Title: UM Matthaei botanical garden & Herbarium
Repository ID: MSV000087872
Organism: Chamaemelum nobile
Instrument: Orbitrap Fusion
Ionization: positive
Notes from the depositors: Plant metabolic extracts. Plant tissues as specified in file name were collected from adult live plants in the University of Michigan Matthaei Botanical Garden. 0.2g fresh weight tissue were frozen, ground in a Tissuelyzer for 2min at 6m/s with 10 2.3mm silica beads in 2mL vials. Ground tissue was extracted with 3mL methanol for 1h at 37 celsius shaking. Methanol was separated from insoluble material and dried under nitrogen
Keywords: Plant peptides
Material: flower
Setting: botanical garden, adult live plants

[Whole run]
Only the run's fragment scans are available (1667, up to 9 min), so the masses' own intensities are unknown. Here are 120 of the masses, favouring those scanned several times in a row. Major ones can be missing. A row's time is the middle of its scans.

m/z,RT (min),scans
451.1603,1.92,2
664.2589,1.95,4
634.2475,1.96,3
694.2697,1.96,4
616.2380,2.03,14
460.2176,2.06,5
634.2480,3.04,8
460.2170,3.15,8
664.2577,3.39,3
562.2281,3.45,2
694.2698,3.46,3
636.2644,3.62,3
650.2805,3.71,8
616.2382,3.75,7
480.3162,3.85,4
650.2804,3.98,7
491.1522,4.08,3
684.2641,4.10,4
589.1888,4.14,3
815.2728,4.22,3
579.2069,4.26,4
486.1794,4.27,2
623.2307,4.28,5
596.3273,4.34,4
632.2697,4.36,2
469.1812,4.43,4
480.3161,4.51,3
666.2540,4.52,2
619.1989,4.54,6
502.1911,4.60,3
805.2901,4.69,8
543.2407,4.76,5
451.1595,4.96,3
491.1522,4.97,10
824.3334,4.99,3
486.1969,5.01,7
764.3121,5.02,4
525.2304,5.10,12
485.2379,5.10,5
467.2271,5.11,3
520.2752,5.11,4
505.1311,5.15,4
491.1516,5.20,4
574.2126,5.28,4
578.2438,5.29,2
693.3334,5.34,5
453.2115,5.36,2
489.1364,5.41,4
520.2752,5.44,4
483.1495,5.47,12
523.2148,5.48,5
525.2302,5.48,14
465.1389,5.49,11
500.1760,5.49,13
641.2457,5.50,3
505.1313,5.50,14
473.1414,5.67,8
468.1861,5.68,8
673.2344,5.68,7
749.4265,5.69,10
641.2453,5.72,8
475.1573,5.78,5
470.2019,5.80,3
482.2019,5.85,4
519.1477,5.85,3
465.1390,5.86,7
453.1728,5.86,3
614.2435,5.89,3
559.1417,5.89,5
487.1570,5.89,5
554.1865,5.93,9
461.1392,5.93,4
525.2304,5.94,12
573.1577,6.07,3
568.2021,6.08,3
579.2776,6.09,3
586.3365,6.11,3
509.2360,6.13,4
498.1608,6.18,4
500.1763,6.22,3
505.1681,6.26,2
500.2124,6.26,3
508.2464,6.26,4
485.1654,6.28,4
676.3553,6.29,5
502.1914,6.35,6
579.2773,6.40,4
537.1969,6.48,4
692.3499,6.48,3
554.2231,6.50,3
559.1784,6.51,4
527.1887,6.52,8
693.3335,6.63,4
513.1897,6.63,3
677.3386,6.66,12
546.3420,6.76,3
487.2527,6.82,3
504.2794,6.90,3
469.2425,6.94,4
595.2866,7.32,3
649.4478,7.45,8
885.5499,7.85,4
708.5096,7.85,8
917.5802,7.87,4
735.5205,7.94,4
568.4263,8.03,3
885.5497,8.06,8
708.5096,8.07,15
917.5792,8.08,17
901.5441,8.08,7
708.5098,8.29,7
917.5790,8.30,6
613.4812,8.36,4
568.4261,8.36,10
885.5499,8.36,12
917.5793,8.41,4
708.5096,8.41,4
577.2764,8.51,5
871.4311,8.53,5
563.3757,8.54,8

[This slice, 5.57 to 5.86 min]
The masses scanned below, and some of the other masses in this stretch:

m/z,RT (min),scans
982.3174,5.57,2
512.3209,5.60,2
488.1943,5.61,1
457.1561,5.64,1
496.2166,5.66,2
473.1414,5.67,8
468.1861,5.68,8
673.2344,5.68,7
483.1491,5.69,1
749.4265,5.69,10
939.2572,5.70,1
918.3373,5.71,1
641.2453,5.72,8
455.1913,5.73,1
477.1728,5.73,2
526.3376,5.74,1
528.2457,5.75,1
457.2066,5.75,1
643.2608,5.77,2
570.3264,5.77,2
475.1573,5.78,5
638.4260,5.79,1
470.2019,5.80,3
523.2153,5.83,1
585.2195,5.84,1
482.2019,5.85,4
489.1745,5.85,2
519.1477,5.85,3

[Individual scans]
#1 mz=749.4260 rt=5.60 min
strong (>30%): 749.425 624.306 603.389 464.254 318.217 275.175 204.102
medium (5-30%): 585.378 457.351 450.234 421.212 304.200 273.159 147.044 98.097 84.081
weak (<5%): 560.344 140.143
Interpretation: Fragments with one fitting formula: 98.097 C6H12N+, 84.081 C5H10N+. Formula: undetermined. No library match.

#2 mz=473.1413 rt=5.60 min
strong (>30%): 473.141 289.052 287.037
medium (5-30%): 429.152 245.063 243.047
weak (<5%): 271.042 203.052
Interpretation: Ion C22H26NaO10+, likely [M+Na]+ of C22H26O10; structure open. Likely class: Fatty Acyls.
Peak assignments:
  243.047 C8H12NaO7+
  245.063 C8H14NaO7+
  287.037 C9H12NaO9+
  289.052 C9H14NaO9+
  429.152 C21H26NaO8+ loss of CO2
  473.141 C22H26NaO10+ precursor

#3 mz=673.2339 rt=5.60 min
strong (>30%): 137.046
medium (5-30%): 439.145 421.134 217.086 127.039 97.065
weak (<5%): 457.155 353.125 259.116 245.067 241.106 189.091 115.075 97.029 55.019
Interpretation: Level 4: C24H41N4O16P | [M+H]+.
Peak assignments:
  97.065 C6H9O+
  127.039 C6H7O3+

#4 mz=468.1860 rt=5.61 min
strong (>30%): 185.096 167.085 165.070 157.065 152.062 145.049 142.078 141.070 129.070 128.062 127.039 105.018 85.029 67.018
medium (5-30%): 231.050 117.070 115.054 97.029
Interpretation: Elutes with scan 2, and the two masses fit one molecule, C22H26O10, as [M+Na]+ there and [M+NH4]+ here. So this ion is probably C22H30NO10+.
Peak assignments:
  67.018 C4H3O+
  85.029 C4H5O2+
  97.029 C5H5O2+
  105.018 C3H5O4+
  115.054 C9H7+
  117.070 C9H9+
  127.039 C6H7O3+
  128.062 C10H8+•
  129.070 C10H9+
  141.070 C11H9+
  142.078 C11H10+•
  145.049 C6H9O4+
  152.062 C12H8+•
  157.065 C11H9O+
  165.070 C13H9+
  167.085 C13H11+
  185.096 C13H13O+
  231.050 C9H11O7+

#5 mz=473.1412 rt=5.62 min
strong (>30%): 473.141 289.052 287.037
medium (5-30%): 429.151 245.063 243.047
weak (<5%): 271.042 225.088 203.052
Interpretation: Ion C22H26NaO10+, likely [M+Na]+ of C22H26O10; structure open.
Peak assignments:
  243.047 C8H12NaO7+
  245.063 C8H14NaO7+
  287.037 C9H12NaO9+
  289.052 C9H14NaO9+
  429.151 C21H26NaO8+ loss of CO2
  473.141 C22H26NaO10+ precursor

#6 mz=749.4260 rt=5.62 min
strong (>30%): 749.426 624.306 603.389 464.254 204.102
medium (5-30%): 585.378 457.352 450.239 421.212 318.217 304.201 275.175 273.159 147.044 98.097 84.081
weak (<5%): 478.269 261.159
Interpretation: Fragments with one fitting formula: 98.097 C6H12N+, 84.081 C5H10N+. Formula: undetermined. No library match.

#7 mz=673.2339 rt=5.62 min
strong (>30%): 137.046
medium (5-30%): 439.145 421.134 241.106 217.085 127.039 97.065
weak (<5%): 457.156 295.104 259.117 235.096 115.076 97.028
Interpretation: Level 4: C24H41N4O16P | [M+H]+.
Peak assignments:
  97.065 C6H9O+
  127.039 C6H7O3+
  137.046 C5H5N4O+

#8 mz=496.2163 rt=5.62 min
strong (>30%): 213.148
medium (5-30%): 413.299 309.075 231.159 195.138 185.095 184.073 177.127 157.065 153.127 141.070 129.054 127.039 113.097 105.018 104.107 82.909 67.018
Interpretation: Fragments with one fitting formula: 141.070 C11H9+, 113.097 C7H13O+, 105.018 C3H5O4+, 104.107 C5H14NO+, 67.018 C4H3O+. Commonly read as 104.107 (choline), though other structures fit. Formula: undetermined. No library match.

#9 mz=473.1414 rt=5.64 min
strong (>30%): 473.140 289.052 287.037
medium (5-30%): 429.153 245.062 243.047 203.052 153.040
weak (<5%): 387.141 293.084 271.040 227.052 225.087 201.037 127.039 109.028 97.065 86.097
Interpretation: Ion C22H26NaO10+, likely [M+Na]+ of C22H26O10; structure open.
Peak assignments:
  127.039 C6H7O3+
  153.040 C4H9O6+
  203.052 C6H12NaO6+
  243.047 C8H12NaO7+
  287.037 C9H12NaO9+
  289.052 C9H14NaO9+
  429.153 C21H26NaO8+ loss of CO2
  473.140 C22H26NaO10+ precursor

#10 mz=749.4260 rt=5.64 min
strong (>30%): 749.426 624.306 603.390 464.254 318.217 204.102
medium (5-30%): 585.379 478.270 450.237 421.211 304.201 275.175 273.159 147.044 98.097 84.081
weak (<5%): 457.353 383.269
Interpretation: Fragments with one fitting formula: 98.097 C6H12N+, 84.081 C5H10N+. Formula: undetermined. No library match.

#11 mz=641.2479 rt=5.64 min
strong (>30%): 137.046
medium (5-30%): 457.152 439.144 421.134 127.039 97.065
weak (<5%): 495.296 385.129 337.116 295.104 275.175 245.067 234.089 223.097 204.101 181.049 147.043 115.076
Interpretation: Fragments with one fitting formula: 127.039 C6H7O3+, 97.065 C6H9O+. Formula: undetermined. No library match.

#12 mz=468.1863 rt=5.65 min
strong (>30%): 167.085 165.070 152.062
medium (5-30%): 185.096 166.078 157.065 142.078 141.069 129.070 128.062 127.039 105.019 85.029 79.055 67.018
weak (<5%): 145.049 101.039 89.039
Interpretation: Comes out with scan 2, and together they fit one molecule, C22H26O10, as [M+Na]+ there and [M+NH4]+ here. Tentatively CC#CC#CC#CC=CCCC(COC(=O)CC(=O)O)OC1OC(CO)C(O)C(O)C1O or a related isomer (C22H26O10, [M+NH4]+).
Peak assignments:
  67.018 C4H3O+
  79.055 C6H7+
  85.029 C4H5O2+
  89.039 C7H5+
  105.019 C3H5O4+
  127.039 C6H7O3+
  129.070 C10H9+
  141.069 C11H9+
  145.049 C6H9O4+
  152.062 C12H8+•
  157.065 C11H9O+
  165.070 C13H9+
  166.078 C13H10+•
  167.085 C13H11+
  185.096 C13H13O+
Chance of each structure for C22H26O10 [M+NH4]+:
  0.18 CC#CC#CC#CC=CCCC(COC(=O)CC(=O)O)OC1OC(CO)C(O)C(O)C1O
  0.82 other

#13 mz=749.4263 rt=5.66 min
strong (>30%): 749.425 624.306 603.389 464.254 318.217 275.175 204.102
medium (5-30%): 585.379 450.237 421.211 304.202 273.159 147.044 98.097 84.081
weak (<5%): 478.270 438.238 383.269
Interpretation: Fragments with one fitting formula: 98.097 C6H12N+, 84.081 C5H10N+. Formula: undetermined. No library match.

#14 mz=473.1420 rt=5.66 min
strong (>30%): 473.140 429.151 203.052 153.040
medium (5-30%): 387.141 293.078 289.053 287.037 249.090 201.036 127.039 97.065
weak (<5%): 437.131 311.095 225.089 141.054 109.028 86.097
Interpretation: Elutes with scan 12, and together they fit one molecule, C22H26O10, as [M+NH4]+ there and [M+Na]+ here. So this ion is probably C22H26NaO10+.
Peak assignments:
  97.065 C6H9O+
  109.028 C6H5O2+
  127.039 C6H7O3+
  153.040 C4H9O6+
  201.036 C6H10NaO6+
  203.052 C6H12NaO6+
  225.089 C13H14NaO2+
  249.090 C15H14NaO2+
  287.037 C9H12NaO9+
  289.053 C9H14NaO9+
  293.078 C16H14NaO4+
  387.141 C19H24NaO7+ loss of C3H2O3
  429.151 C21H26NaO8+ loss of CO2
  473.140 C22H26NaO10+ precursor
Chance of each structure for C22H26O10 [M+Na]+:
  0.17 CC#CC#CC#CC=CCCC(COC(=O)CC(=O)O)OC1OC(CO)C(O)C(O)C1O
  0.83 other

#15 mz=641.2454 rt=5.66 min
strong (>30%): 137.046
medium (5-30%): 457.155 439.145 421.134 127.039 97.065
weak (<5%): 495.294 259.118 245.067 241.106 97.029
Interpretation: Ion formula probably C30H41O15+. Another ion of the same compound would help confirm this.
Peak assignments:
  97.065 C6H9O+
  127.039 C6H7O3+
  137.046 C4H9O5+
  421.134 C17H25O12+
  439.145 C17H27O13+
  457.155 C17H29O14+

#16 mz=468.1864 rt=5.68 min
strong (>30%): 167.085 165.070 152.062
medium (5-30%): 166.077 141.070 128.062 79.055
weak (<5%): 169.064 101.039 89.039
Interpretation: Appears at about the same time as scan 2, and the two masses fit one molecule, C22H26O10, as [M+Na]+ there and [M+NH4]+ here. Tentatively CC#CC#CC#CC=CCCC(COC(=O)CC(=O)O)OC1OC(CO)C(O)C(O)C1O or a related isomer (C22H26O10, [M+NH4]+). Likely class: Fatty Acyls.
Peak assignments:
  79.055 C6H7+
  89.039 C7H5+
  141.070 C11H9+
  152.062 C12H8+•
  165.070 C13H9+
  166.077 C13H10+•
  167.085 C13H11+
Chance of each structure for C22H26O10 [M+NH4]+:
  0.18 CC#CC#CC#CC=CCCC(COC(=O)CC(=O)O)OC1OC(CO)C(O)C(O)C1O
  0.82 other

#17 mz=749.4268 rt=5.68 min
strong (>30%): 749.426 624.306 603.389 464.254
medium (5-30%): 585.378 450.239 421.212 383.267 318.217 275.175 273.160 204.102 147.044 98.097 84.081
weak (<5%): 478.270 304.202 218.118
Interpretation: Fragments with one fitting formula: 98.097 C6H12N+, 84.081 C5H10N+. Formula: undetermined. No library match.

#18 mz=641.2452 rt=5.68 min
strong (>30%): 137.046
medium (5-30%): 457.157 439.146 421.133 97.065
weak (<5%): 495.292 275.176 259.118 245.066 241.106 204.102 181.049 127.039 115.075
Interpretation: Ion formula probably C30H41O15+. Another ion of the same compound would help confirm this.
Peak assignments:
  97.065 C6H9O+
  127.039 C6H7O3+
  137.046 C4H9O5+
  421.133 C17H25O12+
  439.146 C17H27O13+
  457.157 C17H29O14+

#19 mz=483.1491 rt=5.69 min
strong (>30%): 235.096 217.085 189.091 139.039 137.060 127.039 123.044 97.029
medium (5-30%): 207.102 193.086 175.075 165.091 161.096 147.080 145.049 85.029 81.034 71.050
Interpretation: Ion C22H27O12+, likely [M+H]+ of C22H26O12; structure open.
Peak assignments:
  71.050 C4H7O+
  81.034 C5H5O+
  85.029 C4H5O2+
  97.029 C5H5O2+
  123.044 C7H7O2+
  127.039 C6H7O3+
  137.060 C8H9O2+
  139.039 C7H7O3+
  145.049 C6H9O4+
  147.080 C10H11O+
  161.096 C11H13O+
  165.091 C10H13O2+
  175.075 C11H11O2+
  189.091 C12H13O2+
  193.086 C11H13O3+
  207.102 C12H15O3+
  217.085 C13H13O3+
  235.096 C13H15O4+

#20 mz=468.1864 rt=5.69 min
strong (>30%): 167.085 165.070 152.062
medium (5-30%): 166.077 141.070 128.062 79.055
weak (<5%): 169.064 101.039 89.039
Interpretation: Elutes with scan 2, and the two masses fit one molecule, C22H26O10, as [M+Na]+ there and [M+NH4]+ here. Tentatively CC#CC#CC#CC=CCCC(COC(=O)CC(=O)O)OC1OC(CO)C(O)C(O)C1O or a related isomer (C22H26O10, [M+NH4]+).
Peak assignments:
  79.055 C6H7+
  89.039 C7H5+
  141.070 C11H9+
  152.062 C12H8+•
  165.070 C13H9+
  166.077 C13H10+•
  167.085 C13H11+
  169.064 C12H9O+
Chance of each structure for C22H26O10 [M+NH4]+:
  0.18 CC#CC#CC#CC=CCCC(COC(=O)CC(=O)O)OC1OC(CO)C(O)C(O)C1O
  0.82 other

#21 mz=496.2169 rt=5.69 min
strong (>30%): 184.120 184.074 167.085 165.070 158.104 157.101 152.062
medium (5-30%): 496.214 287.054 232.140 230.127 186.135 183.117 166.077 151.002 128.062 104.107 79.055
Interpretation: Fragments with one fitting formula: 157.101 C12H13+, 104.107 C5H14NO+, 79.055 C6H7+. Commonly read as 104.107 (choline), though other structures fit. Formula: undetermined. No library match.

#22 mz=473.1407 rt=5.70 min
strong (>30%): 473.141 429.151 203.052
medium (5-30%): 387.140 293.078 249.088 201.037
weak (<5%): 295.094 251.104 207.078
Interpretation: Comes out with scan 12, and together they fit one molecule, C22H26O10, as [M+NH4]+ there and [M+Na]+ here. The ion is then C22H26NaO10+.
Peak assignments:
  201.037 C6H10NaO6+
  203.052 C6H12NaO6+
  249.088 C15H14NaO2+
  293.078 C16H14NaO4+
  387.140 C19H24NaO7+ loss of C3H2O3
  429.151 C21H26NaO8+ loss of CO2
  473.141 C22H26NaO10+ precursor
Chance of each structure for C22H26O10 [M+Na]+:
  0.18 CC#CC#CC#CC=CCCC(COC(=O)CC(=O)O)OC1OC(CO)C(O)C(O)C1O
  0.82 other

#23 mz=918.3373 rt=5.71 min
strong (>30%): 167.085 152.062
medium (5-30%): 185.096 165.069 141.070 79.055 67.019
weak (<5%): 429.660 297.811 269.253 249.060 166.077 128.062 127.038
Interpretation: Ion C44H56NO20+, likely [2M+NH4]+ of C22H26O10; structure open. Another ion of the same compound would help confirm this.
Peak assignments:
  67.019 C4H3O+
  79.055 C6H7+
  141.070 C11H9+
  152.062 C12H8+•
  165.069 C13H9+
  167.085 C13H11+
  185.096 C13H13O+

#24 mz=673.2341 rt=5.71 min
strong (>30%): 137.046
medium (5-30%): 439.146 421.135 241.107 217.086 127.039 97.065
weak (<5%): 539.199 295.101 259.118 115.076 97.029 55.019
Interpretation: Ion C24H42N4O16P+; neutral C24H41N4O16P, RDBE 7; structure open.
Peak assignments:
  97.029 C5H5O2+
  97.065 C6H9O+
  127.039 C6H7O3+
  137.046 C5H5N4O+

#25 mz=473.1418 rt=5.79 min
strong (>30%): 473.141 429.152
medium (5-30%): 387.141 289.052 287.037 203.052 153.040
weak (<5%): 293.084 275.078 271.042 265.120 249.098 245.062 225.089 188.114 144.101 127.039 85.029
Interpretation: Elutes with scan 12, and together they fit one molecule, C22H26O10, as [M+NH4]+ there and [M+Na]+ here. The ion is then C22H26NaO10+.
Peak assignments:
  85.029 C4H5O2+
  127.039 C6H7O3+
  153.040 C4H9O6+
  203.052 C6H12NaO6+
  225.089 C13H14NaO2+
  249.098 C10H17O7+
  265.120 C16H18NaO2+
  271.042 C9H12NaO8+
  287.037 C9H12NaO9+
  289.052 C9H14NaO9+
  293.084 C9H18NaO9+
  387.141 C19H24NaO7+ loss of C3H2O3
  429.152 C21H26NaO8+ loss of CO2
  473.141 C22H26NaO10+ precursor

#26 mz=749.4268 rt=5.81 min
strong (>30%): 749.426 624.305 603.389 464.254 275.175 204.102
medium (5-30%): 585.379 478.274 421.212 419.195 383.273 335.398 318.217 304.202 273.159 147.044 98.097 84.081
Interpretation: Fragments with one fitting formula: 98.097 C6H12N+, 84.081 C5H10N+. Formula: undetermined. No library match.

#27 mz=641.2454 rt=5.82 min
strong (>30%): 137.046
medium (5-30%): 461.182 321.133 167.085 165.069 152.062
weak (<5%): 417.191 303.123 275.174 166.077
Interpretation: Losses from the precursor: C6H12O6 to 461.182. Ranked ion formulas (unconfirmed): C31H45O10S2+, score 0.13. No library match.

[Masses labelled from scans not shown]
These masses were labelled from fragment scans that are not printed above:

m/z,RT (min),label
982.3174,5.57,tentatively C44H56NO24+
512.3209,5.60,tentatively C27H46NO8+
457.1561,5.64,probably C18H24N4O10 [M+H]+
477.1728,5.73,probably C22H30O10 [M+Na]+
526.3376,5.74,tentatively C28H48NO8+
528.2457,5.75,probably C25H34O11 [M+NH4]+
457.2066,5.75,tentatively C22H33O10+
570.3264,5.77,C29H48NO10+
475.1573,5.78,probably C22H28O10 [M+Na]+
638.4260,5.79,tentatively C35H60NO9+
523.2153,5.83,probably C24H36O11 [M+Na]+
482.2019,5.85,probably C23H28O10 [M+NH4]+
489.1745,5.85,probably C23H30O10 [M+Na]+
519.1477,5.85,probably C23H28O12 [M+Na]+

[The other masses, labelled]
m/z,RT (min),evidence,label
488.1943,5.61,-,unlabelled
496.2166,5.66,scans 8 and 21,unlabelled
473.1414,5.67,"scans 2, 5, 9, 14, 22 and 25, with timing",probably [M+Na]+ of the molecule that gives 468.1861 (C22H26O10)
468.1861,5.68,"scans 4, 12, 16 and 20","tentatively CC#CC#CC#CC=CCCC(COC(=O)CC(=O)O)OC1OC(CO)C(O)C(O)C1O or an isomer, C22H26O10 [M+NH4]+"
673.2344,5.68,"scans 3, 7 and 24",probably C24H41N4O16P [M+H]+
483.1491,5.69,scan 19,probably C22H26O12 [M+H]+
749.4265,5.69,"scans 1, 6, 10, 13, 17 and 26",unlabelled
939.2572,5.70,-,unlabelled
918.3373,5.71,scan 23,probably C22H26O10 [2M+NH4]+
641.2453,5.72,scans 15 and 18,tentatively C30H41O15+
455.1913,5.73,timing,probably [M+H]+ of the molecule that gives 477.1728 (C22H30O10)
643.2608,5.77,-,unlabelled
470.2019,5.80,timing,probably [M+NH4]+ of the molecule that gives 475.1573 (C22H28O10)
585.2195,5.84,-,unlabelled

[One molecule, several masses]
- At 5.68 min, 2 masses probably come from one molecule, tentatively CC#CC#CC#CC=CCCC(COC(=O)CC(=O)O)OC1OC(CO)C(O)C(O)C1O or an isomer (C22H26O10): 468.1861 [M+NH4]+ and 473.1414 [M+Na]+.
- At 5.73 min, 2 masses probably come from one molecule, C22H30O10: 477.1728 [M+Na]+ and 455.1913 [M+H]+.
- At 5.78 min, 2 masses probably come from one molecule, C22H28O10: 475.1573 [M+Na]+ and 470.2019 [M+NH4]+.